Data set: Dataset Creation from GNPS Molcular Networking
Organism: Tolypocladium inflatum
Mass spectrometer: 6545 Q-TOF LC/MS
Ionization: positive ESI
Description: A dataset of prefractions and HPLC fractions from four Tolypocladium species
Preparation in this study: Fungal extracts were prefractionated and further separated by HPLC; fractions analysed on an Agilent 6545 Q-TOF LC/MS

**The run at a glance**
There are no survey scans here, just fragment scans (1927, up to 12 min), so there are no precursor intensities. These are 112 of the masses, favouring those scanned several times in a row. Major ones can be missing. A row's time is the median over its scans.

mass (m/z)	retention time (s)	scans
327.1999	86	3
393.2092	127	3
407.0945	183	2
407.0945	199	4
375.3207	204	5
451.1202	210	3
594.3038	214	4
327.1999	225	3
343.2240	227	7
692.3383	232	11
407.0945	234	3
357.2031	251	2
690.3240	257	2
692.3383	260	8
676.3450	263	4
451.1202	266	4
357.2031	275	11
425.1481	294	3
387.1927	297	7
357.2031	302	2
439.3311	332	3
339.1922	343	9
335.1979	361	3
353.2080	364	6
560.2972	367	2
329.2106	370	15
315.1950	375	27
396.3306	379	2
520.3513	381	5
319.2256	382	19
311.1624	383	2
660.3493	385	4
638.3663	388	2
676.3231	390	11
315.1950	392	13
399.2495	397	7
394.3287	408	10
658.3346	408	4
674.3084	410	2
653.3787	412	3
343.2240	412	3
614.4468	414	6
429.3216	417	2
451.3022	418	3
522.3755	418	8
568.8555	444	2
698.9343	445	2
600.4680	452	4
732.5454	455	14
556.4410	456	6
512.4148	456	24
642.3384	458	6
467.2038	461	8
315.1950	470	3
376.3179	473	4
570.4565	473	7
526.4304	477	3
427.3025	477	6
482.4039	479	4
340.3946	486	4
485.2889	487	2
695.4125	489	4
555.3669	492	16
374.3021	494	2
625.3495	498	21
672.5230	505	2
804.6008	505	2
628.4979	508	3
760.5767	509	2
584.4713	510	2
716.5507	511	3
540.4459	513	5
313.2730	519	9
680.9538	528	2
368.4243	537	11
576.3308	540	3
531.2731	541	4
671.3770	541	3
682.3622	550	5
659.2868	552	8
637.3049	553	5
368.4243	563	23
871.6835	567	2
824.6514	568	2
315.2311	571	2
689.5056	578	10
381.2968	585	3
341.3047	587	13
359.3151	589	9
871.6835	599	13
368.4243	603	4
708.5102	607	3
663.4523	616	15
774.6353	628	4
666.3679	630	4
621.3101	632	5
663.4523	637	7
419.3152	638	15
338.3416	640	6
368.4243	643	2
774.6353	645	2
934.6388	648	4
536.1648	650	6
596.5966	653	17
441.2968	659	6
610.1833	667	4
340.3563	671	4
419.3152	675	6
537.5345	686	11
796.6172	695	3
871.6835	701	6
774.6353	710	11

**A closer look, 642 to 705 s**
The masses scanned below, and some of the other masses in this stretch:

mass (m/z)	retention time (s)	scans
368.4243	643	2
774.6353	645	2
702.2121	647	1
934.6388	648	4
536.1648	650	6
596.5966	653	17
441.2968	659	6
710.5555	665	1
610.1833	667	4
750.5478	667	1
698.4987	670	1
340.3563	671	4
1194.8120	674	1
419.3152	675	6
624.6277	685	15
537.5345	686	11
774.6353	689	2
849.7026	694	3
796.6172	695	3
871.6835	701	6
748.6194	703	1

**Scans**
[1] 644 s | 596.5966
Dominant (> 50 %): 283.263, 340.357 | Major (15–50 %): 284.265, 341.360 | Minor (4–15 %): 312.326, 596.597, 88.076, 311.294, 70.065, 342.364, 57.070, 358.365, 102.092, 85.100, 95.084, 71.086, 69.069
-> The ion is C38H78NO3+.
Peak assignments:
57.070: C4H9+
69.069: C5H9+
71.086: C5H11+
85.100: C6H13+
283.263: C18H35O2+
311.294: C20H39O2+
312.326: C20H42NO+
340.357: C22H46NO+
358.365: C22H48NO2+
596.597: C38H78NO3+ (precursor)

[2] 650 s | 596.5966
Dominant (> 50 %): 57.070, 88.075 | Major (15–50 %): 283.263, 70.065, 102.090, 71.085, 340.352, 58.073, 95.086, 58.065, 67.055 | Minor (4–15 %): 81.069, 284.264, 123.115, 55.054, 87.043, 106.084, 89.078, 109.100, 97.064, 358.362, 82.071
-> The ion is C38H78NO3+.
Peak assignments:
55.054: C4H7+
57.070: C4H9+
67.055: C5H7+
71.085: C5H11+
81.069: C6H9+
87.043: C4H7O2+
95.086: C7H11+
97.064: C6H9O+
109.100: C8H13+
283.263: C18H35O2+

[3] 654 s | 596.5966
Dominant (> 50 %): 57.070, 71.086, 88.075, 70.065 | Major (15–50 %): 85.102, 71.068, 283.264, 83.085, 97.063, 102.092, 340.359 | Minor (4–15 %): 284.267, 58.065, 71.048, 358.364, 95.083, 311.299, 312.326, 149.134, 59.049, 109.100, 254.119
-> The ion is C38H78NO3+.
Peak assignments:
57.070: C4H9+
59.049: C3H7O+
71.086: C5H11+
83.085: C6H11+
109.100: C8H13+
283.264: C18H35O2+
312.326: C20H42NO+
340.359: C22H46NO+

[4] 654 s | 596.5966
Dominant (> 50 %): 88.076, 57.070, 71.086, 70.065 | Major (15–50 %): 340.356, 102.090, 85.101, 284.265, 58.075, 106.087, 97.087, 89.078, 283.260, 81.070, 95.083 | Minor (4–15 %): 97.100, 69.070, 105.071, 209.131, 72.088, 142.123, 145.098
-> The ion is C38H78NO3+.
Peak assignments:
57.070: C4H9+
69.070: C5H9+
71.086: C5H11+
81.070: C6H9+
85.101: C6H13+
97.100: C7H13+
340.356: C22H46NO+

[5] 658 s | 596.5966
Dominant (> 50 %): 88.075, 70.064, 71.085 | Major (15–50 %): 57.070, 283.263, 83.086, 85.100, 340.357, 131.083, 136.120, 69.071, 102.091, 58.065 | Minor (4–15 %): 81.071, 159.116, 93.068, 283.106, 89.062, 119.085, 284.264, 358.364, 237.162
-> The ion is C38H78NO3+.
Peak assignments:
57.070: C4H9+
71.085: C5H11+
81.071: C6H9+
83.086: C6H11+
119.085: C9H11+
159.116: C12H15+
283.263: C18H35O2+
340.357: C22H46NO+

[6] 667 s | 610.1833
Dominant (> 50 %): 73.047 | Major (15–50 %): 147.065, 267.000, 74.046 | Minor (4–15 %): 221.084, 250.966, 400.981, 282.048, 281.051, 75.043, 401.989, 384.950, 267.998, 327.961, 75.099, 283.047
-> Reads as siloxane background ion.

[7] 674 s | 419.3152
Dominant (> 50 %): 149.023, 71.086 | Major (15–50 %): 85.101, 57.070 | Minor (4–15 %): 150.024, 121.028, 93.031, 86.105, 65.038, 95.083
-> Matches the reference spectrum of Diisononyl phthalate. Formula C26H42O4, ion [M+H]+, structure CC(C)CCCCCCOC(=O)c1ccccc1C(=O)OCCCCCCC(C)C. Alternative with the same formula: Maxacalcitol (C=C1C(=CC=C2CCCC3(C)C2CCC3C(C)OCCC(C)(C)O)CC(O)CC1O).
Peak assignments:
57.070: C4H9+
71.086: C5H11+
85.101: C6H13+
121.028: C7H5O2+
149.023: C8H5O3+

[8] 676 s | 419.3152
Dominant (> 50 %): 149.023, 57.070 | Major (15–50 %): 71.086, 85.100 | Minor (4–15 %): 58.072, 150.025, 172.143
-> [M+H]+ of Diisononyl phthalate (C26H42O4); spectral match. CC(C)CCCCCCOC(=O)c1ccccc1C(=O)OCCCCCCC(C)C Regioisomers cannot be ruled out by MS2.
Peak assignments:
57.070: C4H9+
71.086: C5H11+
85.100: C6H13+
149.023: C8H5O3+

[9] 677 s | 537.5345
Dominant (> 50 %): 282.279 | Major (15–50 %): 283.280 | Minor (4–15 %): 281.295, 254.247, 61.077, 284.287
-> The ion is C34H69N2O2+.
Peak assignments:
61.077: C2H9N2+
254.247: C16H32NO+
281.295: C18H37N2+
282.279: C18H36NO+

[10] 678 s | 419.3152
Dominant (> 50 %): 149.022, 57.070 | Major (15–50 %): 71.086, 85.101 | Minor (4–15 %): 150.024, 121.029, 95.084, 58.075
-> C26H42O4, seen as [M+H]+. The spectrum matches Diisononyl phthalate, CC(C)CCCCCCOC(=O)c1ccccc1C(=O)OCCCCCCC(C)C (MSI level 2). A positional isomer or stereoisomer could give the same spectrum. (Benzenoids / Benzene and substituted derivatives).
Peak assignments:
57.070: C4H9+
71.086: C5H11+
85.101: C6H13+
121.029: C7H5O2+
149.022: C8H5O3+

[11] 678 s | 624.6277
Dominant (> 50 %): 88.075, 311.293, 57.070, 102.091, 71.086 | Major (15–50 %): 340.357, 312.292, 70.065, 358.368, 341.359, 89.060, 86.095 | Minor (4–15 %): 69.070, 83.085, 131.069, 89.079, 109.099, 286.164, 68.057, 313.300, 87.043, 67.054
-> The ion is C40H82NO3+. Likely class: Fatty Acyls.
Structure candidates for C40H81NO3 [M+H]+, most likely first:
2-[2-hydroxyethyl(octadecyl)amino]ethyl octadecanoate, CCCCCCCCCCCCCCCCCCN(CCO)CCOC(=O)CCCCCCCCCCCCCCCCC, p=0.29
other, p=0.71
Peak assignments:
57.070: C4H9+
67.054: C5H7+
69.070: C5H9+
70.065: C4H8N+
71.086: C5H11+
83.085: C6H11+
87.043: C4H7O2+
88.075: C4H10NO+
102.091: C5H12NO+
311.293: C20H39O2+
340.357: C22H46NO+
358.368: C22H48NO2+

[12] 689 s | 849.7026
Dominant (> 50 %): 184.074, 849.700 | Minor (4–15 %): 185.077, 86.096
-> The ion is C47H98N2O8P+.
Peak assignments:
86.096: C5H12N+
184.074: C5H15NO4P+
849.700: C47H98N2O8P+ (precursor)

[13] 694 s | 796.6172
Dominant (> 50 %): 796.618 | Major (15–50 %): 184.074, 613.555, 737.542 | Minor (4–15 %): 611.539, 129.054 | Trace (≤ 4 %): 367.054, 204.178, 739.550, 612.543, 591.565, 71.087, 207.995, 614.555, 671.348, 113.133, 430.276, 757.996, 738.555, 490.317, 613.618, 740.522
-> Ion formula probably C44H88NNaO7P+. Likely class: Glycerophospholipids.
Peak assignments:
113.133: C8H17+
129.054: C6H9O3+
737.542: C41H79NaO7P+ (loss of C3H9N)
796.618: C44H88NNaO7P+ (precursor)

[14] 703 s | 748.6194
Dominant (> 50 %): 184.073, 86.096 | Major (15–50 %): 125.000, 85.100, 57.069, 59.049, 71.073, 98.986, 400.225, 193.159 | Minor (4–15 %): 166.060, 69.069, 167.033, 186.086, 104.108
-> Lipid: PC O-34:0 (C42H86NO7P, [M+H]+). Sum composition; the individual chains are not resolved.
Peak assignments:
57.069: C4H9+
59.049: C3H7O+
69.069: C5H9+
86.096: C5H12N+
104.108: C5H14NO+
125.000: C2H6O4P+
167.033: C8H7O4+
184.073: C5H15NO4P+
193.159: C13H21O+

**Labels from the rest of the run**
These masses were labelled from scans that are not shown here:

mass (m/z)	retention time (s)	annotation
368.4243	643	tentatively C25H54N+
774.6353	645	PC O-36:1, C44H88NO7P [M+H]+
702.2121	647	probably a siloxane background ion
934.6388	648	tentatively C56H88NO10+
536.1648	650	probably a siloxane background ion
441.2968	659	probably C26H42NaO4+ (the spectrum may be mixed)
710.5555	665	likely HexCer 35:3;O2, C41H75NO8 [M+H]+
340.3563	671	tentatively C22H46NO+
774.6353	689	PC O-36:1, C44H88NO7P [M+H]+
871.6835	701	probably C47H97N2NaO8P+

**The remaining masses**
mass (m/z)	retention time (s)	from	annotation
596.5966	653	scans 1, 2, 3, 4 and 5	C38H78NO3+
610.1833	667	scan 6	probably a siloxane background ion
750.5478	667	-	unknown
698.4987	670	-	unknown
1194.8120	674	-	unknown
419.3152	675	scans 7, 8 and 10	putatively Diisononyl phthalate or an isomer, C26H42O4 [M+H]+, usually a lab contaminant
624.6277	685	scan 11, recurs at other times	C40H82NO3+ (perhaps background, or a peak's tail)
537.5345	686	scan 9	C34H69N2O2+
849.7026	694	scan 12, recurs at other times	C47H98N2O8P+ (perhaps background, or a peak's tail)
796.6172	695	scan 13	tentatively C44H88NNaO7P+
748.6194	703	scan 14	PC O-34:0, C42H86NO7P [M+H]+